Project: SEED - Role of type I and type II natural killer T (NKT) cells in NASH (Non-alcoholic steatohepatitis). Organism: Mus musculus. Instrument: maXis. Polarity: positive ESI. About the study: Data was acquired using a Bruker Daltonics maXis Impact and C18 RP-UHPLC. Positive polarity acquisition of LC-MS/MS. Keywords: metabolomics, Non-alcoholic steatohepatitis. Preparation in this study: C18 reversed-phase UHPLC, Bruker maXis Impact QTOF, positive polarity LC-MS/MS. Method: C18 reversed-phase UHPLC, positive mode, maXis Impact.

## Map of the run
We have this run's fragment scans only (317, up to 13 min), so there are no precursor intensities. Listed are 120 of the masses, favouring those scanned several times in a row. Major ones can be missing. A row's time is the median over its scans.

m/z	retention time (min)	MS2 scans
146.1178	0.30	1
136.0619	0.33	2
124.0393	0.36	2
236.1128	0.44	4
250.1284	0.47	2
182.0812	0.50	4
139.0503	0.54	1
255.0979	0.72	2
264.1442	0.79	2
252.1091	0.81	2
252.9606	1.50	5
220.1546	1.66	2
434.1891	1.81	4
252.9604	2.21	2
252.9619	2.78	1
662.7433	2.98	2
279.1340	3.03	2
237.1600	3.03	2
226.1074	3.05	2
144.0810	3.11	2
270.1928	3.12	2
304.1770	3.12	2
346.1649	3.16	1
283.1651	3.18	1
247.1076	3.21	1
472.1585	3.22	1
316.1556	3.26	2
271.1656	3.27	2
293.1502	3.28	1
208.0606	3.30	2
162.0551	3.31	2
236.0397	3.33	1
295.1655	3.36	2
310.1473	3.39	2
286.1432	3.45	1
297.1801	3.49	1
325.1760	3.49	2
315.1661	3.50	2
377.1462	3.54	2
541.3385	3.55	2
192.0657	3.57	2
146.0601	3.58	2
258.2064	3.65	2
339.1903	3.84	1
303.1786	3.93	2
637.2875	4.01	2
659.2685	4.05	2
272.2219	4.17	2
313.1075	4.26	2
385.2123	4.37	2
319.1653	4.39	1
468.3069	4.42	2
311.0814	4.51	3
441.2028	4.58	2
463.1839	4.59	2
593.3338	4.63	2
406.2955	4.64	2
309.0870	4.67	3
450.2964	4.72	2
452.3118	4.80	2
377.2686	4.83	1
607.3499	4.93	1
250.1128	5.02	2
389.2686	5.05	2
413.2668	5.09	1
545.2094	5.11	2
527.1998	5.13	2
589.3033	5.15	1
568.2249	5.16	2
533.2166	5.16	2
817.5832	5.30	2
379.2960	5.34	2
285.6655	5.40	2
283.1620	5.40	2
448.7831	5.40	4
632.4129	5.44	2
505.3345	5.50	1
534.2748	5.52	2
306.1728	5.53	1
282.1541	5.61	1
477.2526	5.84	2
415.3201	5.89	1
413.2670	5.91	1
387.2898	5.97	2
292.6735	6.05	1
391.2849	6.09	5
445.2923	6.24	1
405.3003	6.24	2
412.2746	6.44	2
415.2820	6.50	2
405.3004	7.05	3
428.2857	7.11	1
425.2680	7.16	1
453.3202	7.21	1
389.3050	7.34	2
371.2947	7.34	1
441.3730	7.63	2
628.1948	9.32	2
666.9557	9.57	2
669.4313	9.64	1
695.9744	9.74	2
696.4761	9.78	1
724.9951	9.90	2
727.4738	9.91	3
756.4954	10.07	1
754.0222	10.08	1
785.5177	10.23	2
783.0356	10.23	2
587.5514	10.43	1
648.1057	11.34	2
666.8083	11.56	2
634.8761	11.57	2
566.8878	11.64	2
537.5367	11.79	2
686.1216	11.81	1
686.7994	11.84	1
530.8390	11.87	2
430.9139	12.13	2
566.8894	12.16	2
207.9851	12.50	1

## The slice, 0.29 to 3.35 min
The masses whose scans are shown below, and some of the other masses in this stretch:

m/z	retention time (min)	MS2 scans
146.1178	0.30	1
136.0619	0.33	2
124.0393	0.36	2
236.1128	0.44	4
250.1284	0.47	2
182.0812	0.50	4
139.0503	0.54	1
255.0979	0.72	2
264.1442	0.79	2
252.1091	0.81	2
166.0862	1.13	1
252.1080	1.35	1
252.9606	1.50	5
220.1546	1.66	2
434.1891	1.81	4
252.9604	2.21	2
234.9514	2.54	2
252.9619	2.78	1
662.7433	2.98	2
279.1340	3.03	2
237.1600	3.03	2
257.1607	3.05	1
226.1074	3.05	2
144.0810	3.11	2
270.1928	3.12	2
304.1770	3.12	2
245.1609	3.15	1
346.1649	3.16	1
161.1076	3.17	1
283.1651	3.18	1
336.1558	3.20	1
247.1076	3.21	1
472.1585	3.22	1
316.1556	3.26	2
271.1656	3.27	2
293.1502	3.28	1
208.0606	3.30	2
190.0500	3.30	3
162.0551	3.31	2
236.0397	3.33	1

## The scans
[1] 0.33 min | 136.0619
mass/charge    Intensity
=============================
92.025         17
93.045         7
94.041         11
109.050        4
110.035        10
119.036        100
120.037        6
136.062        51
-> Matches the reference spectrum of Adenine. Formula C5H5N5, ion [M+H]+, structure Nc1ncnc2[nH]cnc12. Belongs to Organoheterocyclic compounds > Imidazopyrimidines.
Peak assignments: 136.062: precursor | 119.036: C5H3N4+ (loss of NH3) | 94.041: C4H4N3+ (loss of CH2N2) | 92.025: C4H2N3+ (loss of CH4N2)

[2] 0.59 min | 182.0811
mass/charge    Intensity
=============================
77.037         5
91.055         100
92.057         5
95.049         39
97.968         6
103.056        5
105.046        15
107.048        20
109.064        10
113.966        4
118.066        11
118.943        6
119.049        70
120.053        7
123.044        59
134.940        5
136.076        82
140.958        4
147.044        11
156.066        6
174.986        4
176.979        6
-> Neutral formula C9H11NO3 ([M+H]+); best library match Tyrosine, SMILES NC(Cc1ccc(O)cc1)C(=O)O.
Peak assignments: 147.044: C9H7O2+ (loss of H2O + NH3) | 136.076: C8H10NO+ tyrosine immonium | 123.044: C7H7O2+ (loss of C2H5NO) | 119.049: C8H7O+ (loss of CH5NO2) | 118.066: C8H8N+ (loss of CH2O2 + H2O) | 109.064: C7H9O+ (piece *Cc1ccc(O)cc1) | 95.049: C6H7O+ (piece *c1ccc(O)cc1) | 91.055: C7H7+ benzyl/tropylium

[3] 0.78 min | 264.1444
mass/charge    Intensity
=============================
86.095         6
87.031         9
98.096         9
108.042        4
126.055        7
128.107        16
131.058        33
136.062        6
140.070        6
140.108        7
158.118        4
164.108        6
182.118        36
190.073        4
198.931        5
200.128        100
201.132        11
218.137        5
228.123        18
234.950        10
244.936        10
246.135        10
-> C11H22NO6+; most likely C11H21NO6 as [M+H]+. No structure assigned. Estimated probability 0.97. Class: Carboxylic acids and derivatives.
Peak assignments: 228.123: C11H18NO4+ (loss of 2 H2O) | 200.128: C10H18NO3+ (loss of CH2O2 + H2O) | 182.118: C10H16NO2+ | 164.108: C10H14NO+ | 158.118: C8H16NO2+ | 140.070: C7H10NO2+ | 128.107: C7H14NO+ | 126.055: C6H8NO2+ | 98.096: C6H12N+
Possible structures for C11H21NO6 [M+H]+ (probability): 0.19 CC(C)CC(NCC(=O)C(O)C(O)CO)C(=O)O | 0.16 CC(C)CC(NCC1(O)OCC(O)C1O)C(=O)O (in silico) | 0.65 something else

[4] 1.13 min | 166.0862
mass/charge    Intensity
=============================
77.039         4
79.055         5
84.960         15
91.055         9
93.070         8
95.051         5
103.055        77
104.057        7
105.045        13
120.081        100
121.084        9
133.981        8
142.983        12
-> Phenylalanine, NC(Cc1ccccc1)C(=O)O; C9H11NO2, [M+H]+. No standard was run. Estimated probability 0.91. Class: Carboxylic acids and derivatives.
Peak assignments: 120.081: C8H10N+ phenylalanine immonium | 103.055: C8H7+ (loss of CH5NO2) | 93.070: C7H9+ (piece *Cc1ccccc1) | 91.055: C7H7+ benzyl/tropylium | 79.055: C6H7+ (piece *c1ccccc1) | 77.039: C6H5+ phenyl
Possible structures for C9H11NO2 [M+H]+ (probability): 0.91 Phenylalanine, NC(Cc1ccccc1)C(=O)O | 0.09 something else

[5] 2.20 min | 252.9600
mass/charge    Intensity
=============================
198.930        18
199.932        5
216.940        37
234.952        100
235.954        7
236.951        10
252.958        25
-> Reads as inorganic or metal-containing ion. Estimated probability 0.80.

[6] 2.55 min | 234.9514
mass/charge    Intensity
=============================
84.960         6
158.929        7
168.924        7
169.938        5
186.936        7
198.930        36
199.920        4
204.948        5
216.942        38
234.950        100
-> Reads as inorganic or metal-containing ion. Estimated probability 0.80.

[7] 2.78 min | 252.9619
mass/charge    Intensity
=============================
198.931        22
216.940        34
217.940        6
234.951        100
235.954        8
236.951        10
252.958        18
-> Reads as inorganic or metal-containing ion. Estimated probability 0.80.

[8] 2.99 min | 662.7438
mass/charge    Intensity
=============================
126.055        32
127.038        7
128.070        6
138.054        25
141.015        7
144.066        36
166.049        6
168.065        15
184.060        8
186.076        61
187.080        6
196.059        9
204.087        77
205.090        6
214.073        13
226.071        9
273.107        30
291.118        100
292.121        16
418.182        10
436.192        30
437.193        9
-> By mass alone: 144.066 C6H10NO3+, 126.055 C6H8NO2+.

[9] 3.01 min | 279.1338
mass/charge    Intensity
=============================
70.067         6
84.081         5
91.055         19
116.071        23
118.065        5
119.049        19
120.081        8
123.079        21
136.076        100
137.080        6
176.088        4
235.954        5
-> [M+H]+ of C14H18N2O4; a weak lead is tyrosyl-proline, NC(Cc1ccc(O)cc1)C(=O)N1CCCC1C(=O)O or something close to it. Estimated probability 0.63. Class: Carboxylic acids and derivatives.
Peak assignments: 136.076: C8H10NO+ | 120.081: C8H10N+ | 119.049: C8H7O+ | 118.065: C8H8N+ | 116.071: C5H10NO2+ | 91.055: C7H7+ | 84.081: C5H10N+

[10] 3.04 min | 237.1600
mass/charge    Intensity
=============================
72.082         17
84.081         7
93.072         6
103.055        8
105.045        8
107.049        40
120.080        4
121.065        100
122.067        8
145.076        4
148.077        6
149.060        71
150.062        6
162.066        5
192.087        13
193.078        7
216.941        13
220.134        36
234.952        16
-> C13H21N2O2+; most likely C13H20N2O2 as [M+H]+. No structure assigned. Estimated probability 0.98. Class: Benzene and substituted derivatives.
Peak assignments: 220.134: C13H18NO2+ (loss of NH3) | 149.060: C9H9O2+ (loss of C4H12N2) | 121.065: C8H9O+ | 107.049: C7H7O+ | 105.045: C6H5N2+ | 103.055: C8H7+ | 84.081: C5H10N+ | 72.082: C4H10N+
Possible structures for C13H20N2O2 [M+H]+ (probability): 0.17 NCCCCNC(=O)CCc1cccc(O)c1 (in silico) | 0.05 N-(4-aminobutyl)-3-(2-hydroxyphenyl)propanamide, NCCCCNC(=O)CCc1ccccc1O | 0.78 something else

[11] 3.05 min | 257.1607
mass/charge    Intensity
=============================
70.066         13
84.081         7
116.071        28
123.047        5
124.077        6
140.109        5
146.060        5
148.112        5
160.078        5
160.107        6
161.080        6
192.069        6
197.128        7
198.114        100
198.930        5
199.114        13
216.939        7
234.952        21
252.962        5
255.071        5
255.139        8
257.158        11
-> By mass alone: 148.112 C10H14N+, 84.081 C5H10N+.

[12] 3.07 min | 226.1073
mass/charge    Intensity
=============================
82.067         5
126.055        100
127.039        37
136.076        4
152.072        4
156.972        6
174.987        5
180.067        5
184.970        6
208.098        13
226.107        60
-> C11H16NO4+; most likely C11H15NO4 as [M+H]+. No structure assigned. Estimated probability 0.93.
Peak assignments: 226.107: precursor | 208.098: C11H14NO3+ (loss of H2O) | 136.076: C8H10NO+ (loss of C3H6O3) | 127.039: C6H7O3+ (loss of C5H9NO) | 126.055: C6H8NO2+
Possible structures for C11H15NO4 [M+H]+ (probability): 0.22 5-(3-hydroxy-2-methyl-4-oxo-1-pyridinyl)pentanoic acid, Cc1c(O)c(=O)ccn1CCCCC(=O)O | 0.78 something else

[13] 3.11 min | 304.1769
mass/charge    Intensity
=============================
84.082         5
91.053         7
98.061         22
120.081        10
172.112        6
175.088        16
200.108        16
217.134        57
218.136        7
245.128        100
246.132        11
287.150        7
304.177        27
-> Likely N=C(N)NCCCC1NC(=O)C(Cc2ccccc2)NC1=O or a close isomer (C15H21N5O2, [M+H]+). Estimated probability 0.74.
Peak assignments: 304.177: precursor | 287.150: C15H19N4O2+ (loss of NH3) | 245.128: C14H17N2O2+ (loss of CH5N3) | 217.134: C13H17N2O+ (loss of C2H5N3O) | 200.108: C13H14NO+ | 175.088: C10H11N2O+ | 172.112: C12H14N+ | 120.081: C8H10N+ | 98.061: C5H8NO+ | 91.053: C7H7+ | 84.082: C5H10N+

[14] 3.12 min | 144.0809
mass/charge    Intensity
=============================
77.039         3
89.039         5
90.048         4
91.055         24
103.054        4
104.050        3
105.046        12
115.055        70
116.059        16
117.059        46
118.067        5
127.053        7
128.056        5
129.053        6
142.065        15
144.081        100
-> Composition C10H10N+; not identified further.

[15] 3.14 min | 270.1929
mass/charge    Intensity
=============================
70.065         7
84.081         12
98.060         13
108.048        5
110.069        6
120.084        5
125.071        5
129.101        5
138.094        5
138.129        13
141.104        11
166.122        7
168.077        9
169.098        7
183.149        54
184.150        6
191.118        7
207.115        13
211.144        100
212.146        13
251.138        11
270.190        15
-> C12H24N5O2+; most likely C12H23N5O2 as [M+H]+. No structure assigned. Estimated probability 0.93. Class: Carboxylic acids and derivatives.
Peak assignments: 270.190: precursor | 211.144: C11H19N2O2+ (loss of CH5N3) | 191.118: C11H15N2O+ | 183.149: C10H19N2O+ (loss of C2H5N3O) | 169.098: C8H13N2O2+ | 168.077: C7H10N3O2+ | 125.071: C6H9N2O+ | 98.060: C5H8NO+ | 84.081: C5H10N+ | 70.065: C4H8N+
Possible structures for C12H23N5O2 [M+H]+ (probability): 0.49 cyclo(L-Leu-Arg), CC(C)CC1NC(=O)C(CCCNC(=N)N)NC1=O | 0.08 CCC(C)C1NC(=O)C(CCCNC(=N)N)NC1=O (in silico) | 0.43 something else

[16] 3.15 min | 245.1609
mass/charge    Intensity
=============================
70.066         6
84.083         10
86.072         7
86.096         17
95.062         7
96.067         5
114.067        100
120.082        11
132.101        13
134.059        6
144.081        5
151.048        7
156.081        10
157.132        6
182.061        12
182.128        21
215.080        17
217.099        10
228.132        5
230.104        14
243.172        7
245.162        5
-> C10H21N4O3+; most likely C10H20N4O3 as [M+H]+. No structure assigned. Estimated probability 0.92. Class: Carboxylic acids and derivatives. This scan alone may not settle the call.
Peak assignments: 245.162: precursor | 182.128: C9H16N3O+ (loss of CH5NO2) | 114.067: C4H8N3O+ | 86.096: C5H12N+ | 86.072: C3H8N3+ | 70.066: C4H8N+
Possible structures for C10H20N4O3 [M+H]+ (probability): 0.10 CCC(C)C(NC(=O)CN(C)C(=N)N)C(=O)O | 0.09 CC(C)CC(NC(=O)CN(C)C(=N)N)C(=O)O | 0.81 something else

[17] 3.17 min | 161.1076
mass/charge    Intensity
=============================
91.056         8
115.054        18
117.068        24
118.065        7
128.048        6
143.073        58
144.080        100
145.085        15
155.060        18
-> Likely Tryptamine, NCCc1c[nH]c2ccccc12 (C10H12N2, [M+H]+). Estimated probability 0.83. Class: Indoles and derivatives.
Peak assignments: 144.080: C10H10N+ (loss of NH3) | 143.073: C10H9N+• | 118.065: C8H8N+ (loss of C2H5N) | 115.054: C9H7+ (loss of CH6N2)
Possible structures for C10H12N2 [M+H]+ (probability): 0.83 Tryptamine, NCCc1c[nH]c2ccccc12 | 0.17 something else

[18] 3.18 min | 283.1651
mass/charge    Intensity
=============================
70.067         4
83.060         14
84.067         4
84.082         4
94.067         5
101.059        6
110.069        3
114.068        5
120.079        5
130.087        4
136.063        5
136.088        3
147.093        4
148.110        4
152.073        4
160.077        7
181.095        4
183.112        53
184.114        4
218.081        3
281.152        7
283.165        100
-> C14H23N2O4+; most likely C14H22N2O4 as [M+H]+. No structure assigned. This scan alone may not settle the call. Estimated probability 0.71.
Peak assignments: 283.165: precursor | 183.112: C9H15N2O2+ | 130.087: C6H12NO2+ | 84.082: C5H10N+ | 83.060: C4H7N2+

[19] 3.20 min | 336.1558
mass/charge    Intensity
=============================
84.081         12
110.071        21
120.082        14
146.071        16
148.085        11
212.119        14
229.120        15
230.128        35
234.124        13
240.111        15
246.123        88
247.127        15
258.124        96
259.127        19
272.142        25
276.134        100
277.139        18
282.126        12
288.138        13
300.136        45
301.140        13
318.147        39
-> C16H22N3O5+; most likely C16H21N3O5 as [M+H]+. No structure assigned. Estimated probability 0.84.
Peak assignments: 276.134: C14H18N3O3+ (loss of C2H4O2) | 258.124: C14H16N3O2+ (loss of C2H6O3) | 246.123: C13H16N3O2+ (loss of C3H6O3) | 240.111: C11H16N2O4+• | 234.124: C12H16N3O2+ | 229.120: C10H17N2O4+ | 212.119: C13H14N3+ | 146.071: C8H8N3+ | 120.082: C8H10N+ | 110.071: C5H8N3+ | 84.081: C5H10N+

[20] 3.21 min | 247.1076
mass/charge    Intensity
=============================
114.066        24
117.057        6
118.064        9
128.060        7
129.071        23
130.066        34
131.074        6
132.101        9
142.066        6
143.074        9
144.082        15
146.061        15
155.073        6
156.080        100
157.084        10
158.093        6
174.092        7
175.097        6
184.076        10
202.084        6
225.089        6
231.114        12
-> Best ion formula, uncertain: C13H15N2O3+. This scan alone may not settle the call.

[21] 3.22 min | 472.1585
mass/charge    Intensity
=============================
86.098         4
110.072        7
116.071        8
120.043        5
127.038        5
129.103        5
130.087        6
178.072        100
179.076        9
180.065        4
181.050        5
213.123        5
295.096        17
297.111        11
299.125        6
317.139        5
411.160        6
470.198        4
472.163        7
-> C20H22N7O7+; most likely C20H21N7O7 as [M+H]+. No structure assigned. Estimated probability 0.89.
Peak assignments: 472.163: precursor | 297.111: C14H13N6O2+ | 295.096: C16H13N3O3+• | 213.123: C10H17N2O3+ | 180.065: C9H10NO3+ | 178.072: C7H8N5O+ | 130.087: C6H12NO2+ | 129.103: C6H13N2O+ | 116.071: C5H10NO2+ | 110.072: C5H8N3+
Possible structures for C20H21N7O7 [M+H]+ (probability): 0.47 10-Formyldihydrofolate, Nc1nc2c(c(=O)[nH]1)N=C(CN(C=O)c1ccc(C(=O)NC(CCC(=O)O)C(=O)O)cc1)CN2 | 0.04 Nc1nc2c(c(=O)[nH]1)N1C(=O)N(c3ccc(C(=O)NC(CCC(=O)O)C(=O)O)cc3)CC1CN2 | 0.49 something else

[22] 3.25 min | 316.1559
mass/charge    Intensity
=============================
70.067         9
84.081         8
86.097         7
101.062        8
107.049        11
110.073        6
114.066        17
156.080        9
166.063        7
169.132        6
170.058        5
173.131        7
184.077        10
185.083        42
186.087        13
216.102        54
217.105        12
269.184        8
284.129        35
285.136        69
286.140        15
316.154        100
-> Mass differences fit CH4O to 284.129. By mass alone: 114.066 C4H8N3O+, 107.049 C7H7O+, 84.081 C5H10N+.

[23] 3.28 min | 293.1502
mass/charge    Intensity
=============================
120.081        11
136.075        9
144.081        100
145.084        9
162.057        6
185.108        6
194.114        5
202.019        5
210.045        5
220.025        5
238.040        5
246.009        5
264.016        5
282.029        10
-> By mass alone: 144.081 C10H10N+, 120.081 C8H10N+.

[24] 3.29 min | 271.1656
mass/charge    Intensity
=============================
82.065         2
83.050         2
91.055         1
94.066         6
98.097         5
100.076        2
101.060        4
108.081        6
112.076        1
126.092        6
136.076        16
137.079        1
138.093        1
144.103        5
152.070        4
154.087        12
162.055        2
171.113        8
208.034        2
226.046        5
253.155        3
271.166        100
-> C13H23N2O4+; most likely C13H22N2O4 as [M+H]+. No structure assigned. Estimated probability 0.77.
Peak assignments: 271.166: precursor | 253.155: C13H21N2O3+ (loss of H2O) | 171.113: C8H15N2O2+ | 154.087: C8H12NO2+ | 152.070: C8H10NO2+ | 144.103: C7H14NO2+ | 136.076: C8H10NO+ | 126.092: C7H12NO+ | 112.076: C6H10NO+ | 108.081: C7H10N+ | 101.060: C5H9O2+ | 100.076: C5H10NO+ | 98.097: C6H12N+ | 94.066: C6H8N+ | 91.055: C7H7+ | 82.065: C5H8N+
Possible structures for C13H22N2O4 [M+H]+ (probability): 0.10 O=C(O)CCCCN=CCC=NCCCCC(=O)O (in silico) | 0.90 something else

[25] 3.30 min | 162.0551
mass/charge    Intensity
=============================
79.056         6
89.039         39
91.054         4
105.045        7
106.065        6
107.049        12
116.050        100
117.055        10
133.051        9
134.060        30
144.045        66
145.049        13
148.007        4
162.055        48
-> Composition C9H8NO2+; not identified further. Estimated probability 1.00. Class: Quinolines and derivatives.
Peak assignments: 162.055: precursor | 144.045: C9H6NO+ (loss of H2O) | 134.060: C8H8NO+ (loss of CO) | 116.050: C8H6N+ (loss of CH2O2) | 107.049: C7H7O+ (loss of C2HNO) | 106.065: C7H8N+ (loss of C2O2) | 91.054: C7H7+ (loss of C2HNO2) | 89.039: C7H5+ (loss of C2H3NO2)

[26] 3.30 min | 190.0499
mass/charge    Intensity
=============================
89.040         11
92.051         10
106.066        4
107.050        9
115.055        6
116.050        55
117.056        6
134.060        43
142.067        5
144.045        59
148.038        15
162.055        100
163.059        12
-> Composition C10H8NO3+; not identified further. Estimated probability 1.00.
Peak assignments: 162.055: C9H8NO2+ (loss of CO) | 144.045: C9H6NO+ (loss of CH2O2) | 134.060: C8H8NO+ (loss of C2O2) | 116.050: C8H6N+ (loss of C2H2O3) | 115.055: C9H7+ (loss of CHNO3) | 107.050: C7H7O+ (loss of C3HNO2) | 106.066: C7H8N+ (loss of C3O3) | 89.040: C7H5+

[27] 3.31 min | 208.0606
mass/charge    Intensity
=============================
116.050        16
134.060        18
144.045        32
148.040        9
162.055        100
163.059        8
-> C10H10NO4+; most likely C10H9NO4 as [M+H]+. No structure assigned. Estimated probability 1.00.
Peak assignments: 162.055: C9H8NO2+ (loss of CH2O2) | 148.040: C8H6NO2+ (loss of C2H4O2) | 144.045: C9H6NO+ (loss of CH2O2 + H2O) | 134.060: C8H8NO+ (loss of C2H2O3) | 116.050: C8H6N+ (loss of C2H4O4)
Possible structures for C10H9NO4 [M+H]+ (probability): 0.14 2-(7-hydroxy-2-oxo-1,3-dihydroindol-3-yl)acetic acid, O=C(O)CC1C(=O)Nc2c(O)cccc21 | 0.05 2-(6-hydroxy-2-oxo-1,3-dihydroindol-3-yl)acetic acid, O=C(O)CC1C(=O)Nc2cc(O)ccc21 | 0.03 2-(5-hydroxy-2-oxo-1,3-dihydroindol-3-yl)acetic acid, O=C(O)CC1C(=O)Nc2ccc(O)cc21 (in silico) | 0.78 something else

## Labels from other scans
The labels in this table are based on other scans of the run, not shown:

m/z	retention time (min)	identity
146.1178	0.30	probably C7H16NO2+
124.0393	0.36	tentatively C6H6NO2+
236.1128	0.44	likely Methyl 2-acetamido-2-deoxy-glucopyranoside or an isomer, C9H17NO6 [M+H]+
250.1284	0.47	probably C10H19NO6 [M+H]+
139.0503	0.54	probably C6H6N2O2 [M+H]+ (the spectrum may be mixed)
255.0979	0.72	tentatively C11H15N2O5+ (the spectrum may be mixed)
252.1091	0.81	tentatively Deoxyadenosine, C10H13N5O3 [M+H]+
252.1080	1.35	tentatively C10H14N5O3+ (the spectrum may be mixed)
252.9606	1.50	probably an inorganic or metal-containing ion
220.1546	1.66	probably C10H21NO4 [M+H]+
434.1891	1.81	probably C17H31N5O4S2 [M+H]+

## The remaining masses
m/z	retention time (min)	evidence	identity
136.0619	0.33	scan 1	putatively Adenine, C5H5N5 [M+H]+
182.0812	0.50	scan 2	putatively Tyrosine, C9H11NO3 [M+H]+
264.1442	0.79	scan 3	probably C11H21NO6 [M+H]+
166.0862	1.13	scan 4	Phenylalanine, C9H11NO2 [M+H]+
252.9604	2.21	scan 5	probably an inorganic or metal-containing ion
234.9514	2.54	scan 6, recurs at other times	probably an inorganic or metal-containing ion (perhaps background, or a peak's tail)
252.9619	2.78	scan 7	probably an inorganic or metal-containing ion
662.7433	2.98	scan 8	not assigned
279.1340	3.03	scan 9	tentatively tyrosyl-proline or an isomer, C14H18N2O4 [M+H]+
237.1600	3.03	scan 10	probably C13H20N2O2 [M+H]+
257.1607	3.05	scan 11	not assigned
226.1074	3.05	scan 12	probably C11H15NO4 [M+H]+
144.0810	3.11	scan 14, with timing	probably [M+H-NH3]+ of the molecule that gives 161.1076 (likely Tryptamine)
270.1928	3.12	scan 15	probably C12H23N5O2 [M+H]+
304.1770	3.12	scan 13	likely N=C(N)NCCCC1NC(=O)C(Cc2ccccc2)NC1=O or an isomer, C15H21N5O2 [M+H]+
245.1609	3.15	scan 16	probably C10H20N4O3 [M+H]+
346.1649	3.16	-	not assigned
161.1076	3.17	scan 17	likely Tryptamine, C10H12N2 [M+H]+
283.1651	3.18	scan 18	probably C14H22N2O4 [M+H]+
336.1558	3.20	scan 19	probably C16H21N3O5 [M+H]+
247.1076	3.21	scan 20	tentatively C13H15N2O3+
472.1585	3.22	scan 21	probably C20H21N7O7 [M+H]+
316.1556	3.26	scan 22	not assigned
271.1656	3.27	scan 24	probably C13H22N2O4 [M+H]+
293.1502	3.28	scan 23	not assigned
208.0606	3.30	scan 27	probably C10H9NO4 [M+H]+
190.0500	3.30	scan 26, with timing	probably [M+H-H2O]+ of the molecule that gives 208.0606 (C10H9NO4)
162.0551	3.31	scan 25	C9H8NO2+
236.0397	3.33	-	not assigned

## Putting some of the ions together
- At 3.17 min, 2 masses probably come from one molecule, likely Tryptamine (C10H12N2): 161.1076 [M+H]+ and 144.0810 [M+H-NH3]+.
- At 3.30 min, 2 masses probably come from one molecule, C10H9NO4: 208.0606 [M+H]+ and 190.0500 [M+H-H2O]+.